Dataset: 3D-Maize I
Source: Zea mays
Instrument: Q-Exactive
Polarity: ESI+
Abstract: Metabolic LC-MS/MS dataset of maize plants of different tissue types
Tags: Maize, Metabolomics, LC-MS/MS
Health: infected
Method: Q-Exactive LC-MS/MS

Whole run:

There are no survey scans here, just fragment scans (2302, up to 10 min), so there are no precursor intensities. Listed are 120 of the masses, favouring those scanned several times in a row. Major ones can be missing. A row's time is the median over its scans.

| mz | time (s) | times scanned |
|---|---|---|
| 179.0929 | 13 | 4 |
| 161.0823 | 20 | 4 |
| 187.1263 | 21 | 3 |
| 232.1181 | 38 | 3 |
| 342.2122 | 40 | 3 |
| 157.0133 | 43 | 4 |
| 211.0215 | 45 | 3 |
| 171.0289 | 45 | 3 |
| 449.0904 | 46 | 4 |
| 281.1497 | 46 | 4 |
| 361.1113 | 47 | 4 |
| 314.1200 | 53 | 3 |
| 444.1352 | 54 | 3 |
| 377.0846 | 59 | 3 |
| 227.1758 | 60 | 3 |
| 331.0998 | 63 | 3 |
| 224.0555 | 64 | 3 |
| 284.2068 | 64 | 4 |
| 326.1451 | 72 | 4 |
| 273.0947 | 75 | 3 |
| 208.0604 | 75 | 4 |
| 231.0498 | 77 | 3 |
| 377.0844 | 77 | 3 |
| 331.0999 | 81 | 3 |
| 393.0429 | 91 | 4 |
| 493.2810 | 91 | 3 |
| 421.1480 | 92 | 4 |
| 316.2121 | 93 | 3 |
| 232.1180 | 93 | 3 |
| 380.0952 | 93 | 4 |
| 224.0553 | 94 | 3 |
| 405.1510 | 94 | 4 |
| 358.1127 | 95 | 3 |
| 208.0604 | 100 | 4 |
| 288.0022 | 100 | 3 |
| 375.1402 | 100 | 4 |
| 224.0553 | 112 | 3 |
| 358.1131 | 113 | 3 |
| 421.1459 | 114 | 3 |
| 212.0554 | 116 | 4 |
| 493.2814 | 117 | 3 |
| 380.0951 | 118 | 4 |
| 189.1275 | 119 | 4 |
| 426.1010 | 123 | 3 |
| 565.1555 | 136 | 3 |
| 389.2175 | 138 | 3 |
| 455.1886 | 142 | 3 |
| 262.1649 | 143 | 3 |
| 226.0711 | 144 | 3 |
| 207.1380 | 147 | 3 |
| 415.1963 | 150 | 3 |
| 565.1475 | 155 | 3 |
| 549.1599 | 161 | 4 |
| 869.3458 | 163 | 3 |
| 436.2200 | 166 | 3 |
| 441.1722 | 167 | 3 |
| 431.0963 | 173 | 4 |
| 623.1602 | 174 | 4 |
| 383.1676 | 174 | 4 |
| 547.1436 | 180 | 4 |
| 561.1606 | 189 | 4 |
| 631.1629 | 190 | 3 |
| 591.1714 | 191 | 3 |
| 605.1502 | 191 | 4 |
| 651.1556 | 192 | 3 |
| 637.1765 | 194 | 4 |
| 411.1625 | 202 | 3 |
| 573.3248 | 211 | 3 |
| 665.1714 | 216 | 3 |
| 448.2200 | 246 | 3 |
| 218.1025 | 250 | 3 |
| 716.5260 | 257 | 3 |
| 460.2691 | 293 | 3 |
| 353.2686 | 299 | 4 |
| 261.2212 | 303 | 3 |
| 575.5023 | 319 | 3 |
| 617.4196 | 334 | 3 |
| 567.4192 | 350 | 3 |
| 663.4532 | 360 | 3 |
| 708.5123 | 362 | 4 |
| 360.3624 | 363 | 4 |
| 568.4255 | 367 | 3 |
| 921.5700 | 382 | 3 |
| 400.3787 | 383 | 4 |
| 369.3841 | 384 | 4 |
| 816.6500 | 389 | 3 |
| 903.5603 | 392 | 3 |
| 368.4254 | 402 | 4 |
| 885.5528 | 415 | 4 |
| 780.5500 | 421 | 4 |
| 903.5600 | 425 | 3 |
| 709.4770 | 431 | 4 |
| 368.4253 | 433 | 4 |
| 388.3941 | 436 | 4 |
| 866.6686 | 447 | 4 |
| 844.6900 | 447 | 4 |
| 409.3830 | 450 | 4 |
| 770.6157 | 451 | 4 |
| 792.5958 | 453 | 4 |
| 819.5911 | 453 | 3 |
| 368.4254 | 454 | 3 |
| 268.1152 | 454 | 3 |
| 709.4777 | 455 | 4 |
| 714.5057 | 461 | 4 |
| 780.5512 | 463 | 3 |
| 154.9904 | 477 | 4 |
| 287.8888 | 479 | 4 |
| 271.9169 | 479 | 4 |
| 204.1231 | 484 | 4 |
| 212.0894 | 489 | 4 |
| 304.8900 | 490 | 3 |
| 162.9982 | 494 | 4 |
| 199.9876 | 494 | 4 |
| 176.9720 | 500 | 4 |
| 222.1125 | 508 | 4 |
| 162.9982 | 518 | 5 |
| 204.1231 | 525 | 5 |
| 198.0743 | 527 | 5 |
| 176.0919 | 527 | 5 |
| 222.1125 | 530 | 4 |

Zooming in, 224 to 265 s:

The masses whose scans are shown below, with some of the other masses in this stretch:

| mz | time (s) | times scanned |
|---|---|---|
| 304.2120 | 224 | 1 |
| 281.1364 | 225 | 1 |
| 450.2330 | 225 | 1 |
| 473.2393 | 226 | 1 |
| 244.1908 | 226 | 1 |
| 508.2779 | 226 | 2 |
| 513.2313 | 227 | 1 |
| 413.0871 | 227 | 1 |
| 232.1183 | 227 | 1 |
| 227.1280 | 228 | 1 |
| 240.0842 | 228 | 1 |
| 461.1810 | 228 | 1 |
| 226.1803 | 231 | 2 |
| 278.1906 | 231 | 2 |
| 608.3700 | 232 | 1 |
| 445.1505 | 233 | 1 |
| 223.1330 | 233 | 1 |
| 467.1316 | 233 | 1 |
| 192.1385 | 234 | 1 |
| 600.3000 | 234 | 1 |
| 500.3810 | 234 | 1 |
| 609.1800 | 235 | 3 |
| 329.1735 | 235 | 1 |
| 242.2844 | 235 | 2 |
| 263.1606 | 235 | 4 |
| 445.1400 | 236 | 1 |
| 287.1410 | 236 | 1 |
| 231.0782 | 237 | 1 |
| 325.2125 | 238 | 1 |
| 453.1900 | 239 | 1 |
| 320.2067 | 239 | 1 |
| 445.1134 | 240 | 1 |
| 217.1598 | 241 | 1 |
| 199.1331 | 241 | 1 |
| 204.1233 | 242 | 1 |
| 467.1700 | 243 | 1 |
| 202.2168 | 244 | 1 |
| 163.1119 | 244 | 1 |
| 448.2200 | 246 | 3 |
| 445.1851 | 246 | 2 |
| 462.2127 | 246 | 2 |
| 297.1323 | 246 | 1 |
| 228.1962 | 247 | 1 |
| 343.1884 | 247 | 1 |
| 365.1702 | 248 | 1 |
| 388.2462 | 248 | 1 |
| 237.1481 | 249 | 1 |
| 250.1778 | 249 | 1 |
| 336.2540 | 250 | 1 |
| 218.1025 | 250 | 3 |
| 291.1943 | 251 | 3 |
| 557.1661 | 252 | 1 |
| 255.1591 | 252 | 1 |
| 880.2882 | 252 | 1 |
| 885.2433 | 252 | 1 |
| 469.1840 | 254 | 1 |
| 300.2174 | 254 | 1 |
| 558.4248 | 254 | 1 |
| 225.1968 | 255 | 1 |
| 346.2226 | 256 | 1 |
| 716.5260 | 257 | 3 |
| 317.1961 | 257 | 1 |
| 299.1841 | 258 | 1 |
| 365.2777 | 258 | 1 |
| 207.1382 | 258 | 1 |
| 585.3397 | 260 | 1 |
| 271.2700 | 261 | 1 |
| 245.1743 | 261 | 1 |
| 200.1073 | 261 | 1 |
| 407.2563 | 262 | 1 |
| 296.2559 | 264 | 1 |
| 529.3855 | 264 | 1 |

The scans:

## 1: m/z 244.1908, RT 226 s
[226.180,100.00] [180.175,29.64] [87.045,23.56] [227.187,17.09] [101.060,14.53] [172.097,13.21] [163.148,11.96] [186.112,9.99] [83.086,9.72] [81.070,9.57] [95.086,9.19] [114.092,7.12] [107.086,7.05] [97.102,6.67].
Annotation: Ion C13H26NO3+, likely [M+H]+ of C13H25NO3; structure open. (p = 0.87).
Possible structures for C13H25NO3 [M+H]+ (probability): 0.08 N-Undecanoylglycine, CCCCCCCCCCC(=O)NCC(=O)O; 0.05 13-amino-13-oxotridecanoic acid, NC(=O)CCCCCCCCCCCC(=O)O (in silico); 0.87 none of these
Annotated peaks: 81.070 C6H9+ (loss of C7H17NO3); 83.086 C6H11+ (loss of C7H15NO3); 87.045 C4H7O2+ (loss of C9H19NO); 95.086 C7H11+ (loss of C6H15NO3); 97.102 C7H13+ (loss of C6H13NO3); 101.060 C5H9O2+ (loss of C8H17NO); 107.086 C8H11+; 114.092 C6H12NO+ (loss of C7H14O2); 163.148 C12H19+; 172.097 C8H14NO3+ (loss of C5H12); 180.175 C12H22N+ (loss of CH2O2 + H2O); 186.112 C9H16NO3+ (loss of C4H10); 226.180 C13H24NO2+ (loss of H2O)

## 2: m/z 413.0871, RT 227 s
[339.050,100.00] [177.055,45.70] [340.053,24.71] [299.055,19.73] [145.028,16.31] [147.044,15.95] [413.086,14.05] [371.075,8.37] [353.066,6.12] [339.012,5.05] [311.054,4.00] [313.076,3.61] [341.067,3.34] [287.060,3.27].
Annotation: Ion formula C21H17O9+; adduct and structure open. (p = 0.97).
Annotated peaks: 145.028 C9H5O2+; 147.044 C9H7O2+; 177.055 C10H9O3+; 299.055 C16H11O6+ (loss of C5H6O3); 339.050 C18H11O7+ (loss of C3H6O2); 353.066 C19H13O7+ (loss of C2H4O2); 371.075 C19H15O8+ (loss of C2H2O); 413.086 C21H17O9+ precursor

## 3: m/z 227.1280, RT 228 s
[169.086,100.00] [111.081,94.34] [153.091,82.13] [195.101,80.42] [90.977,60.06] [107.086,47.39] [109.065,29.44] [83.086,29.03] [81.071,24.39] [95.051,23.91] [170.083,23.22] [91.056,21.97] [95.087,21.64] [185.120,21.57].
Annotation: Best ion formula, uncertain: C12H19O4+. The call may need more than this one scan. (p = 0.82).
Annotated peaks: 83.086 C6H11+ (loss of C6H8O4); 107.086 C8H11+ (loss of C4H8O4); 109.065 C7H9O+ (loss of C5H10O3); 111.081 C7H11O+ (loss of C5H8O3); 153.091 C9H13O2+ (loss of C3H6O2); 169.086 C9H13O3+ (loss of C3H6O); 195.101 C11H15O3+ (loss of CH4O)

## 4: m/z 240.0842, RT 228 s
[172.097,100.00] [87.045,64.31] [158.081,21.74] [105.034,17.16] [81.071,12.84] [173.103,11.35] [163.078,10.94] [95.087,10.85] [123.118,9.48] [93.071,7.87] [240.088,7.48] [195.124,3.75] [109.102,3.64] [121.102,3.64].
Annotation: Ion C9H15NNaO5+, likely [M+Na]+ of C9H15NO5; structure open. (p = 0.92). Likely class: Carboxylic acids and derivatives. This ion alone may not settle the call.
Annotated peaks: 87.045 C4H7O2+ (loss of C5H8NNaO3); 105.034 C7H5O+; 158.081 C7H12NO3+ (loss of C2H3NaO2); 172.097 C8H14NO3+ (loss of CHNaO2); 240.088 C9H15NNaO5+ precursor

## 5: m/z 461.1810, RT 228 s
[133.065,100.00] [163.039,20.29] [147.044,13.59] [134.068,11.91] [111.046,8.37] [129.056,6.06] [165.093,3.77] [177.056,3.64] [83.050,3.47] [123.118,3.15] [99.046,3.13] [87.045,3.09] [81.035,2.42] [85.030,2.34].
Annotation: Best ion formula, uncertain: C24H29O9+. A better scan would help confirm this. (p = 0.74).
Annotated peaks: 129.056 C6H9O3+; 133.065 C9H9O+; 147.044 C9H7O2+; 163.039 C9H7O3+

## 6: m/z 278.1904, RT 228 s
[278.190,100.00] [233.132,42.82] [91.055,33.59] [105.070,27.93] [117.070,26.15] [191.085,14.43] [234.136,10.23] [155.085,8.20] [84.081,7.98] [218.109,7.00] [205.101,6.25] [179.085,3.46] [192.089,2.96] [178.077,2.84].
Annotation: Level 2: Amitriptyline | C20H23N | [M+H]+ | CN(C)CCC=C1c2ccccc2CCc2ccccc21. Belongs to Benzenoids > Dibenzocycloheptenes.
Annotated peaks: 84.081 C5H10N+ (loss of C15H14); 91.055 C7H7+ benzyl/tropylium; 105.070 C8H9+ (loss of C12H15N); 117.070 C9H9+ (loss of C11H15N); 155.085 C12H11+ (loss of C8H13N); 179.085 C14H11+ (loss of C6H13N); 191.085 C15H11+ (loss of C5H13N); 205.101 C16H13+ (loss of C4H11N); 218.109 C17H14+•; 233.132 C18H17+ (loss of C2H7N); 278.190 C20H24N+ precursor

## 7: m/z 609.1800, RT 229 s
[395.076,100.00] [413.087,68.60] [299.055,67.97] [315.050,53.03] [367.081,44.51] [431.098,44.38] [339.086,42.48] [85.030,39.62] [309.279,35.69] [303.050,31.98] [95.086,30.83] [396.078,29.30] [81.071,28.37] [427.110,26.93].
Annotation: Ion formula C28H33O15+; adduct and structure open. (p = 0.99).
Annotated peaks: 81.071 C6H9+; 95.086 C7H11+; 299.055 C16H11O6+; 303.050 C15H11O7+; 315.050 C16H11O7+; 339.086 C19H15O6+; 367.081 C20H15O7+; 413.087 C21H17O9+ (loss of C7H16O6); 427.110 C15H23O14+ (loss of C13H10O); 431.098 C21H19O10+ (loss of C7H14O5)

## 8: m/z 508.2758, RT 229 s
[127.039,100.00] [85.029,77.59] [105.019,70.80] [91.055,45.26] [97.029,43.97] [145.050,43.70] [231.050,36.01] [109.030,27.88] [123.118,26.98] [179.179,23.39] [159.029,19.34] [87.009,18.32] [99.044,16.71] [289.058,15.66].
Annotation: Ion C23H42NO11+, likely [M+NH4]+ of C23H38O11; structure open. (p = 0.90).
Annotated peaks: 85.029 C4H5O2+; 91.055 C7H7+; 97.029 C5H5O2+; 99.044 C5H7O2+; 105.019 C3H5O4+; 127.039 C6H7O3+; 145.050 C6H9O4+; 159.029 C6H7O5+; 179.179 C13H23+; 231.050 C9H11O7+

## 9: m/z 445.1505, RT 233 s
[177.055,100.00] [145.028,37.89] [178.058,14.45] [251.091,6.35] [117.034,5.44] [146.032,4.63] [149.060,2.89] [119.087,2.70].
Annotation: Tentatively Diferuloyl glycerol, COc1cc(C=CC(=O)OCC(O)COC(=O)C=Cc2ccc(O)c(OC)c2)ccc1O (C23H24O9, [M+H]+). (p = 0.61). Likely class: Cinnamic acids and derivatives.
Possible structures for C23H24O9 [M+H]+ (probability): 0.61 Diferuloyl glycerol, COc1cc(C=CC(=O)OCC(O)COC(=O)C=Cc2ccc(O)c(OC)c2)ccc1O; 0.26 1,2-diferuloyl-glycerol, COc1cc(C=CC(=O)OCC(CO)OC(=O)C=Cc2ccc(O)c(OC)c2)ccc1O; 0.13 none of these
Annotated peaks: 117.034 C8H5O+; 145.028 C9H5O2+; 177.055 C10H9O3+; 251.091 C13H15O5+ (loss of C10H10O4)

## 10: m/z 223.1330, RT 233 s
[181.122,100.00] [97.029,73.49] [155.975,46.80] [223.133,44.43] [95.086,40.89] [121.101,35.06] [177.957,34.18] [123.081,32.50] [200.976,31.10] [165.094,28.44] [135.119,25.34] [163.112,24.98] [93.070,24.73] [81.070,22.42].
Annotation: Ion formula C13H19O3+; adduct and structure open. (p = 0.99).
Annotated peaks: 81.070 C6H9+ (loss of C7H10O3); 93.070 C7H9+ (loss of C6H10O3); 95.086 C7H11+ (loss of C6H8O3); 97.029 C5H5O2+ (loss of C8H14O); 121.101 C9H13+ (loss of C4H6O3); 123.081 C8H11O+ (loss of C5H8O2); 163.112 C11H15O+ (loss of C2H4O2); 181.122 C11H17O2+ (loss of C2H2O); 223.133 C13H19O3+ precursor

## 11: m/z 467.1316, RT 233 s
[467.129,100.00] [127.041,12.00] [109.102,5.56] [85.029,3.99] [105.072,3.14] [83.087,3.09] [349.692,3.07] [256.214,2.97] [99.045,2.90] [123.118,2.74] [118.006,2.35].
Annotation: Elutes with scan 9, and the two masses fit one molecule, C23H24O9, as [M+H]+ there and [M+Na]+ here. Without that clue: Fragments with one fitting formula: 109.102 C8H13+, 85.029 C4H5O2+. No confident formula. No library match.

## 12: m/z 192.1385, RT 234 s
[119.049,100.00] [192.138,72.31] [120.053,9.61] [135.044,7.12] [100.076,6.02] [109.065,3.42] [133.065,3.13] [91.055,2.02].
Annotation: Ion formula C12H18NO+; adduct and structure open. (p = 1.00).
Annotated peaks: 100.076 C5H10NO+ (loss of C7H8); 119.049 C8H7O+ (loss of C4H11N); 192.138 C12H18NO+ precursor

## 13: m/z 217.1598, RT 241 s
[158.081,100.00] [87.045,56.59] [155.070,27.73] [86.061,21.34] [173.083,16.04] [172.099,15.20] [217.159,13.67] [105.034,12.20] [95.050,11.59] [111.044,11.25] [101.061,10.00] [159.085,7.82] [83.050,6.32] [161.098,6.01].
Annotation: Best ion formula, uncertain: C15H21O+. The call may need more than this one scan. Much of the strong signal is not assigned to this ion.

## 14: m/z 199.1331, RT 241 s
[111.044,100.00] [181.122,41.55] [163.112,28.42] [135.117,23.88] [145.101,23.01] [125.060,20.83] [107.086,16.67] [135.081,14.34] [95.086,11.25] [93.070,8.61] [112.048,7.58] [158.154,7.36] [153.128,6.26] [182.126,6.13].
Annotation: Ion formula C11H19O3+; adduct and structure open. (p = 1.00).
Annotated peaks: 93.070 C7H9+ (loss of C4H10O3); 95.086 C7H11+ (loss of C4H8O3); 107.086 C8H11+ (loss of C3H8O3); 111.044 C6H7O2+ (loss of C5H12O); 125.060 C7H9O2+ (loss of C4H10O); 135.081 C9H11O+; 135.117 C10H15+ (loss of CH2O2 + H2O); 145.101 C11H13+ (loss of 3 H2O); 153.128 C10H17O+ (loss of CH2O2); 163.112 C11H15O+ (loss of 2 H2O); 181.122 C11H17O2+ (loss of H2O)

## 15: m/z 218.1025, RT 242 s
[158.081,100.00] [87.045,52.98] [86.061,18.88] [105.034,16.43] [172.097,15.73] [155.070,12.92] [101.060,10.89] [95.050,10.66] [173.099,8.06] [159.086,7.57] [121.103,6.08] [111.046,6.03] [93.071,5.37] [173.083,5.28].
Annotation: Ion C9H16NO5+, likely [M+H]+ of C9H15NO5; structure open. (p = 0.96). Likely class: Carboxylic acids and derivatives.
Possible structures for C9H15NO5 [M+H]+ (probability): 0.11 2-[2-acetyloxyethyl(formyl)amino]ethyl acetate, CC(=O)OCCN(C=O)CCOC(C)=O; 0.89 none of these
Annotated peaks: 86.061 C4H8NO+ (loss of C5H8O4); 87.045 C4H7O2+ (loss of C5H9NO3); 95.050 C6H7O+ (loss of C3H9NO4); 101.060 C5H9O2+ (loss of C4H7NO3); 105.034 C7H5O+; 155.070 C8H11O3+ (loss of CH5NO2); 158.081 C7H12NO3+ (loss of C2H4O2); 172.097 C8H14NO3+ (loss of CH2O2)

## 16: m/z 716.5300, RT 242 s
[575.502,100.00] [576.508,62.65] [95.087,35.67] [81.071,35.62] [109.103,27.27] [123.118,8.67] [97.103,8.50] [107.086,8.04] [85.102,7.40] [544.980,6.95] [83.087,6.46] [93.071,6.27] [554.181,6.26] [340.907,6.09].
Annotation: Fragments with one fitting formula: 107.086 C8H11+, 85.102 C6H13+. No confident formula. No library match.

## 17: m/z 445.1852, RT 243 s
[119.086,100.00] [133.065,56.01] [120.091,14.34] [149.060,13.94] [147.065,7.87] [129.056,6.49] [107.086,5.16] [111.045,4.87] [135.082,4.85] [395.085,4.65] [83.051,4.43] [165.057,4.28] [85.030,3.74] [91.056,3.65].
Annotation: Ion C24H29O8+, likely [M+H]+ of C24H28O8; structure open. (p = 0.75).
Annotated peaks: 107.086 C8H11+; 111.045 C6H7O2+; 119.086 C9H11+; 133.065 C9H9O+; 147.065 C6H11O4+; 149.060 C9H9O2+

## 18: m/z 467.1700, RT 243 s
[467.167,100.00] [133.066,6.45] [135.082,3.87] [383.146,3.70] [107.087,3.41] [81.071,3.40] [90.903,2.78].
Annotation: Ion formula C24H28NaO8+; adduct and structure open. This ion alone may not settle the call. (p = 0.95).
Annotated peaks: 107.087 C8H11+; 133.066 C9H9O+; 383.146 C20H24NaO6+ (loss of C4H4O2); 467.167 C24H28NaO8+ precursor

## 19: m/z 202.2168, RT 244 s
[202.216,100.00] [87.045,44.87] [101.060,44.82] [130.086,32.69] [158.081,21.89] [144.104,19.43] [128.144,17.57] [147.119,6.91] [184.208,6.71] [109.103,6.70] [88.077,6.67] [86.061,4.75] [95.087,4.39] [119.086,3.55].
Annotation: Best ion formula, uncertain: C12H28NO+. The call may need more than this one scan. Much of the strong signal is not assigned to this ion.

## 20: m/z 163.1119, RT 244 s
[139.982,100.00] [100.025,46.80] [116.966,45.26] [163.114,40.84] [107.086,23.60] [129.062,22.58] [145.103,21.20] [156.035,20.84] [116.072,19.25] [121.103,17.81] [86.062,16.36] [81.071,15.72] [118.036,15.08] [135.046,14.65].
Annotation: Ion formula C11H15O+; adduct and structure open. This ion alone may not settle the call. Much of the strong signal is not assigned to this ion.

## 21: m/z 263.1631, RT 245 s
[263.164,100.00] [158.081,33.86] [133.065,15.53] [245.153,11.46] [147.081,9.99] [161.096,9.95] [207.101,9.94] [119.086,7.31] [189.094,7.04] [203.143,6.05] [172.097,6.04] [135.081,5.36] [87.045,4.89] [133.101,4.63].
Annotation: Best ion formula, uncertain: C16H23O3+. (p = 0.78).
Annotated peaks: 119.086 C9H11+ (loss of C7H12O3); 133.065 C9H9O+ (loss of C7H14O2); 133.101 C10H13+ (loss of C6H10O3); 135.081 C9H11O+ (loss of C7H12O2); 147.081 C10H11O+ (loss of C6H12O2); 161.096 C11H13O+ (loss of C5H10O2); 203.143 C14H19O+ (loss of C2H4O2); 207.101 C12H15O3+ (loss of C4H8); 245.153 C16H21O2+ (loss of H2O); 263.164 C16H23O3+ precursor

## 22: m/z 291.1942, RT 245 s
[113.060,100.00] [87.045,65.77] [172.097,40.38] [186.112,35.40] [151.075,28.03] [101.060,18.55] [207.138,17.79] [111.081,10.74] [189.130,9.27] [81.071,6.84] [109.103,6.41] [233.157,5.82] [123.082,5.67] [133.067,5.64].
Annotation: Best ion formula, uncertain: C18H27O3+. (p = 0.80).
Annotated peaks: 87.045 C4H7O2+; 101.060 C5H9O2+ (loss of C13H18O); 111.081 C7H11O+ (loss of C11H16O2); 113.060 C6H9O2+ (loss of C12H18O); 151.075 C9H11O2+ (loss of C9H16O); 207.138 C13H19O2+ (loss of C5H8O)

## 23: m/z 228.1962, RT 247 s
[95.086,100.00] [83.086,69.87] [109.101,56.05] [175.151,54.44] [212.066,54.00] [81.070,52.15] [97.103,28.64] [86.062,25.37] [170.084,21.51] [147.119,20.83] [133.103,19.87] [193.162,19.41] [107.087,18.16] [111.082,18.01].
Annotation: Ion formula C13H26NO2+; adduct and structure open. A better scan would help confirm this.

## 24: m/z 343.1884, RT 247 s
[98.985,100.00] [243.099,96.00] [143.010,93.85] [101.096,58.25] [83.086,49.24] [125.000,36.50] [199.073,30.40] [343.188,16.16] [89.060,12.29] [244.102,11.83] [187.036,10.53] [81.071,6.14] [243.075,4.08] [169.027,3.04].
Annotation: Tentatively bis(2-butoxyethyl) 2-hydroxyethyl phosphate, CCCCOCCOP(=O)(OCCO)OCCOCCCC (C14H31O7P, [M+H]+). (p = 0.63). Likely class: Organic phosphoric acids and derivatives.
Possible structures for C14H31O7P [M+H]+ (probability): 0.63 bis(2-butoxyethyl) 2-hydroxyethyl phosphate, CCCCOCCOP(=O)(OCCO)OCCOCCCC; 0.05 CCCCOCCOCCOP(=O)(O)OCCOCCCC (in silico); 0.32 none of these
Annotated peaks: 83.086 C6H11+; 89.060 C4H9O2+; 98.985 H4O4P+; 101.096 C6H13O+; 125.000 C2H6O4P+; 143.010 C2H8O5P+; 187.036 C4H12O6P+ (loss of C10H20O); 199.073 C6H16O5P+ (loss of C8H16O2); 243.099 C8H20O6P+ (loss of C6H12O); 343.188 C14H32O7P+ precursor

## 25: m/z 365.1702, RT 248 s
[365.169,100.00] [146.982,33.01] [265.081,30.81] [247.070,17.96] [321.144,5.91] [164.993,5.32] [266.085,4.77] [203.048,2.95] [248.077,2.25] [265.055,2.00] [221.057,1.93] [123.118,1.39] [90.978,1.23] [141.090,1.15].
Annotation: Elutes with scan 24, and the two masses fit one molecule, C14H31O7P, as [M+H]+ there and [M+Na]+ here. Likely bis(2-butoxyethyl) 2-hydroxyethyl phosphate, CCCCOCCOP(=O)(OCCO)OCCOCCCC (C14H31O7P, [M+Na]+). (p = 0.74). Likely class: Organic phosphoric acids and derivatives.
Possible structures for C14H31O7P [M+Na]+ (probability): 0.74 bis(2-butoxyethyl) 2-hydroxyethyl phosphate, CCCCOCCOP(=O)(OCCO)OCCOCCCC; 0.26 none of these
Annotated peaks: 123.118 C9H15+; 146.982 C2H5NaO4P+; 164.993 C2H7NaO5P+; 247.070 C8H17NaO5P+ (loss of C6H14O2); 265.081 C8H19NaO6P+ (loss of C6H12O); 321.144 C12H27NaO6P+ (loss of C2H4O); 365.169 C14H31NaO7P+ precursor

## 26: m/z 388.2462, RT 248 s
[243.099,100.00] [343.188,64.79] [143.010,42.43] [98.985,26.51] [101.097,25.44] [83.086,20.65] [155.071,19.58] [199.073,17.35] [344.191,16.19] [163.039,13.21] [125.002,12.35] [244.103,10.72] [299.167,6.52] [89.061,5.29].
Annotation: Ion C16H39NO7P+, likely [M+NH4]+ of C16H35O7P; structure open. (p = 0.82). Likely class: Organic phosphoric acids and derivatives.
Possible structures for C16H35O7P [M+NH4]+ (probability): 0.10 CCCCOCCOP(=O)(OCCOCC)OCCOCCCC (in silico); 0.90 none of these
Annotated peaks: 83.086 C6H11+; 98.985 H4O4P+; 101.097 C6H13O+; 143.010 C2H8O5P+; 155.071 C8H11O3+; 199.073 C6H16O5P+ (loss of C10H23NO2); 243.099 C8H20O6P+ (loss of C8H19NO); 343.188 C14H32O7P+ (loss of C2H7N)

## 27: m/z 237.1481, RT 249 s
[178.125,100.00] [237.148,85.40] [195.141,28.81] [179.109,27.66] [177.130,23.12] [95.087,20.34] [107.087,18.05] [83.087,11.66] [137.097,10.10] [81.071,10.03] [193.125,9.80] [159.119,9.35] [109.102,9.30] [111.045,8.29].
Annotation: Ion formula C14H21O3+; adduct and structure open. A better scan would help confirm this. Much of the strong signal is not assigned to this ion.

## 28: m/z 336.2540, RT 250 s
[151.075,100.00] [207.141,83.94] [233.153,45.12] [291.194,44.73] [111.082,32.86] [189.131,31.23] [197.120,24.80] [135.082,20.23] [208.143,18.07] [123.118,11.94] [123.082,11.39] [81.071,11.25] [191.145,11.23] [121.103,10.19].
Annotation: Fragments with one fitting formula: 135.082 C9H11O+. No confident formula. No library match.

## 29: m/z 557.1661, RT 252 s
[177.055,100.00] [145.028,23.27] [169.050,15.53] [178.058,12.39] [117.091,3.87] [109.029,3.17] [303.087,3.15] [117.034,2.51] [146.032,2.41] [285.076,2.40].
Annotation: Ion formula C28H29O12+; adduct and structure open. (p = 0.91). Likely class: Cinnamic acids and derivatives.
Annotated peaks: 145.028 C9H5O2+; 169.050 C8H9O4+; 177.055 C10H9O3+

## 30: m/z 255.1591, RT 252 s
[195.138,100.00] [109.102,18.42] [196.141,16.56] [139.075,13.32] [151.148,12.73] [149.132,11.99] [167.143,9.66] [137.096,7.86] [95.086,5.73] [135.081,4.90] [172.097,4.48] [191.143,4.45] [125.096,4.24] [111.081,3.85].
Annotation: Ion formula C14H23O4+; adduct and structure open. (p = 0.99).
Annotated peaks: 95.086 C7H11+ (loss of C7H12O4); 109.102 C8H13+ (loss of C6H10O4); 125.096 C8H13O+ (loss of C6H10O3); 135.081 C9H11O+ (loss of C5H12O3); 137.096 C9H13O+ (loss of C5H10O3); 139.075 C8H11O2+ (loss of C6H12O2); 149.132 C11H17+ (loss of C3H6O4); 151.148 C11H19+ (loss of C3H4O4); 167.143 C11H19O+ (loss of C3H4O3); 191.143 C13H19O+ (loss of CH2O2 + H2O); 195.138 C12H19O2+ (loss of C2H4O2)

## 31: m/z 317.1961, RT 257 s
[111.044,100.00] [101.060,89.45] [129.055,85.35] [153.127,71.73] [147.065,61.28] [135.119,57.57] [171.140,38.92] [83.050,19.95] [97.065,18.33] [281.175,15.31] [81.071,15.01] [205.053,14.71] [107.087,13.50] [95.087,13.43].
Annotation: Ion C16H29O6+, likely [M+H]+ of C16H28O6; structure open. (p = 0.96).
Annotated peaks: 83.050 C5H7O+; 97.065 C6H9O+; 101.060 C5H9O2+; 111.044 C6H7O2+; 129.055 C6H9O3+ (loss of C10H20O3); 147.065 C6H11O4+ (loss of C10H18O2); 153.127 C10H17O+ (loss of C6H12O5); 281.175 C16H25O4+ (loss of 2 H2O)

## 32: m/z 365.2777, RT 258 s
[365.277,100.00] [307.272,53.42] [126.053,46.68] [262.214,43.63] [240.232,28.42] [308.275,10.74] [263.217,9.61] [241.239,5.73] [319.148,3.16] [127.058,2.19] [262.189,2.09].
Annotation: [M+Na]+ of C19H38N2O3: Lauramidopropyl betaine, CCCCCCCCCCCC(=O)NCCC[N+](C)(C)CC(=O)[O-], or an isomer much like it. (p = 0.92).
Annotated peaks: 126.053 C4H9NNaO2+; 240.232 C15H30NO+ (loss of C4H8NNaO2); 262.214 C15H29NNaO+ (loss of C4H9NO2); 307.272 C17H36N2NaO+ (loss of C2H2O2); 365.277 C19H38N2NaO3+ precursor

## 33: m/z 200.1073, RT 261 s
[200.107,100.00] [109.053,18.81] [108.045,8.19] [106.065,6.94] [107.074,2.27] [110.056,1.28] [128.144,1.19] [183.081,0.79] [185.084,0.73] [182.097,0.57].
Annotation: Ion formula C13H14NO+; adduct and structure open. (p = 1.00). Likely class: Benzene and substituted derivatives.
Annotated peaks: 106.065 C7H8N+ (loss of C6H6O); 107.074 C7H9N+•; 108.045 C6H6NO+ (loss of C7H8); 109.053 C6H7NO+•; 183.081 C13H11O+ (loss of NH3); 200.107 C13H14NO+ precursor

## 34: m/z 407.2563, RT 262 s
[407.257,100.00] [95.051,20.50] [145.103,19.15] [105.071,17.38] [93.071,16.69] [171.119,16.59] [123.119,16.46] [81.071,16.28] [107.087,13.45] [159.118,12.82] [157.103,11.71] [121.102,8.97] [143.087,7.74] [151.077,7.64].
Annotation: Best ion formula, uncertain: C27H35O3+. A better scan would help confirm this.

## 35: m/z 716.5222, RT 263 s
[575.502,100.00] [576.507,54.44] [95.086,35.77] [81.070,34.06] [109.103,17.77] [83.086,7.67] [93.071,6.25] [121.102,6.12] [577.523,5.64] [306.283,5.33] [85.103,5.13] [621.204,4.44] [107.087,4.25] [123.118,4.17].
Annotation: Lipid: PE 34:2 (C39H74NO8P, [M+H]+). Only the total of carbons and double bonds is known.
Annotated peaks: 81.070 C6H9+; 83.086 C6H11+; 93.071 C7H9+; 95.086 C7H11+; 107.087 C8H11+; 121.102 C9H13+; 123.118 C9H15+; 575.502 C37H67O4+ (loss of C2H8NO4P); 577.523 C37H69O4+ (loss of C2H6NO4P)

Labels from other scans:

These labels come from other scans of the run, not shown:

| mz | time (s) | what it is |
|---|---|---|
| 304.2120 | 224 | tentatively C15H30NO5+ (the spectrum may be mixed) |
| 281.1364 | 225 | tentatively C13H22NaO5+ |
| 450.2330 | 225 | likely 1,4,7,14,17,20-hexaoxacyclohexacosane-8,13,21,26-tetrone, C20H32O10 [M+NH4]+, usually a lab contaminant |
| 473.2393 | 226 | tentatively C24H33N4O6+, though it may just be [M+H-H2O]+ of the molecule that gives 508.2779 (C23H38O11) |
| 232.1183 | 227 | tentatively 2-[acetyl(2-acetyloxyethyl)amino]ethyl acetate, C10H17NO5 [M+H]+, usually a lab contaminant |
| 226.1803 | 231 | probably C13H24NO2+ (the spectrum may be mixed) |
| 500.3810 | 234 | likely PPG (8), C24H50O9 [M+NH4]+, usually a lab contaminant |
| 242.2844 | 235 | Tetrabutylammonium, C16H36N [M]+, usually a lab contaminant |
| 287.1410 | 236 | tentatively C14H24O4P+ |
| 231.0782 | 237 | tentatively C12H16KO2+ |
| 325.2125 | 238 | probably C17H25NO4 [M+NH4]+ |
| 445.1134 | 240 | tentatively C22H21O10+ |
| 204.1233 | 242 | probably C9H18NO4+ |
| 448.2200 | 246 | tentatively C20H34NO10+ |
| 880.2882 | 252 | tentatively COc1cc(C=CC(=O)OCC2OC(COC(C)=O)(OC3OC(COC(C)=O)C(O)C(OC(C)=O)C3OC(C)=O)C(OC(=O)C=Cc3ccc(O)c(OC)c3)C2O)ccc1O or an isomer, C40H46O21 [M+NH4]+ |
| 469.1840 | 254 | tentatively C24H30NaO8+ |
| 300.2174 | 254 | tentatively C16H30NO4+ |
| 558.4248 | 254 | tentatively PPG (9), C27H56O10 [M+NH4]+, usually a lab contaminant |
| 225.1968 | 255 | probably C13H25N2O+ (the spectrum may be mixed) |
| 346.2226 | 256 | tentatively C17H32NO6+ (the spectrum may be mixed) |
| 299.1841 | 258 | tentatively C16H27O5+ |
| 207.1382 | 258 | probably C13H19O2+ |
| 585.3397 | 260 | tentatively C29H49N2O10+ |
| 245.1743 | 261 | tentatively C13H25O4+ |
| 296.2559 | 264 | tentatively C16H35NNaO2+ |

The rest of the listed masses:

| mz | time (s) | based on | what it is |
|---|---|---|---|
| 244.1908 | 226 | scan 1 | probably C13H25NO3 [M+H]+ |
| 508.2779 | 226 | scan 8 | probably C23H38O11 [M+NH4]+ |
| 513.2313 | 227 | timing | probably [M+Na]+ of the molecule that gives 508.2779 (C23H38O11) |
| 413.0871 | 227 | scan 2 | C21H17O9+ |
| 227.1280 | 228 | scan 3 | tentatively C12H19O4+ |
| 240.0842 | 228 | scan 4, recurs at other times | probably C9H15NO5 [M+Na]+ (perhaps background, or a peak's tail) |
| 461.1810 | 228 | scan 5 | tentatively C24H29O9+ |
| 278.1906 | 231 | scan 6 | putatively Amitriptyline, C20H23N [M+H]+ |
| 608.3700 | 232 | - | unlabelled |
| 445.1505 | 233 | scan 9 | tentatively Diferuloyl glycerol, C23H24O9 [M+H]+ |
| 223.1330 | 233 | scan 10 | C13H19O3+ |
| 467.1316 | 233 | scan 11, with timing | probably [M+Na]+ of the molecule that gives 445.1505 (tentatively Diferuloyl glycerol) |
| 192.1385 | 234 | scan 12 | C12H18NO+ |
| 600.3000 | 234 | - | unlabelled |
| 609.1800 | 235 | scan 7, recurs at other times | C28H33O15+ (perhaps background, or a peak's tail) |
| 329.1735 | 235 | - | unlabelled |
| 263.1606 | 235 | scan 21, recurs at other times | tentatively C16H23O3+ (perhaps background, or a peak's tail) |
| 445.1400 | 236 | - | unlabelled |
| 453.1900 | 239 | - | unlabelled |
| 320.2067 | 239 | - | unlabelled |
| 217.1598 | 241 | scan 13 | tentatively C15H21O+ (the spectrum may be mixed) |
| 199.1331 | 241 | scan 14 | C11H19O3+ |
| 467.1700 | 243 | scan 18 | probably C24H28NaO8+ |
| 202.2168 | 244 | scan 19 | tentatively C12H28NO+ (the spectrum may be mixed) |
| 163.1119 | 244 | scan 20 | probably C11H15O+ (the spectrum may be mixed) |
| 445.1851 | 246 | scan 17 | probably C24H28O8 [M+H]+ |
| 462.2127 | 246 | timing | probably [M+NH4]+ of the molecule that gives 445.1851 (C24H28O8) |
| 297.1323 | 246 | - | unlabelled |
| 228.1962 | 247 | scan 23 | probably C13H26NO2+ |
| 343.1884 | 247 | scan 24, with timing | probably [M+H]+ of the molecule that gives 365.1702 (likely bis(2-butoxyethyl) 2-hydroxyethyl phosphate), usually a lab contaminant |
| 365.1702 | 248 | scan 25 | likely bis(2-butoxyethyl) 2-hydroxyethyl phosphate, C14H31O7P [M+Na]+, usually a lab contaminant |
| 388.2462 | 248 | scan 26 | probably C16H35O7P [M+NH4]+ |
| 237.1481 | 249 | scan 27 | probably C14H21O3+ (the spectrum may be mixed) |
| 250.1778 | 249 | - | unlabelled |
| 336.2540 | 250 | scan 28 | unlabelled |
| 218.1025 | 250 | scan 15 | probably C9H15NO5 [M+H]+ |
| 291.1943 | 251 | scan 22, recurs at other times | tentatively C18H27O3+ (perhaps background, or a peak's tail) |
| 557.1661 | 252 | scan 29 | C28H29O12+ |
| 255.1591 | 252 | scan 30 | C14H23O4+ |
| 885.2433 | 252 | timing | probably [M+Na]+ of the molecule that gives 880.2882 (C40H46O21) |
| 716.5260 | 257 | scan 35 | PE 34:2, C39H74NO8P [M+H]+ |
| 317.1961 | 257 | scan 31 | probably C16H28O6 [M+H]+ |
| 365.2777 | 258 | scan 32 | Lauramidopropyl betaine or an isomer, C19H38N2O3 [M+Na]+, usually a lab contaminant |
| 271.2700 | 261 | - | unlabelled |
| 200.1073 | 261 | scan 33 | C13H14NO+ |
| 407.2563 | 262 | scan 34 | tentatively C27H35O3+ |
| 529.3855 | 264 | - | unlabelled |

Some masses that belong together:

- At 226 s, 2 masses probably come from one molecule, C23H38O11: 508.2779 [M+NH4]+ and 513.2313 [M+Na]+.
- At 233 s, 2 masses probably come from one molecule, tentatively Diferuloyl glycerol (C23H24O9): 445.1505 [M+H]+ and 467.1316 [M+Na]+.
- At 246 s, 2 masses probably come from one molecule, C24H28O8: 445.1851 [M+H]+ and 462.2127 [M+NH4]+.
- At 248 s, 2 masses probably come from one molecule, likely bis(2-butoxyethyl) 2-hydroxyethyl phosphate (C14H31O7P), usually a lab contaminant: 365.1702 [M+Na]+ and 343.1884 [M+H]+.
- At 252 s, 2 masses probably come from one molecule, tentatively COc1cc(C=CC(=O)OCC2OC(COC(C)=O)(OC3OC(COC(C)=O)C(O)C(OC(C)=O)C3OC(C)=O)C(OC(=O)C=Cc3ccc(O)c(OC)c3)C2O)ccc1O or an isomer (C40H46O21): 880.2882 [M+NH4]+ and 885.2433 [M+Na]+.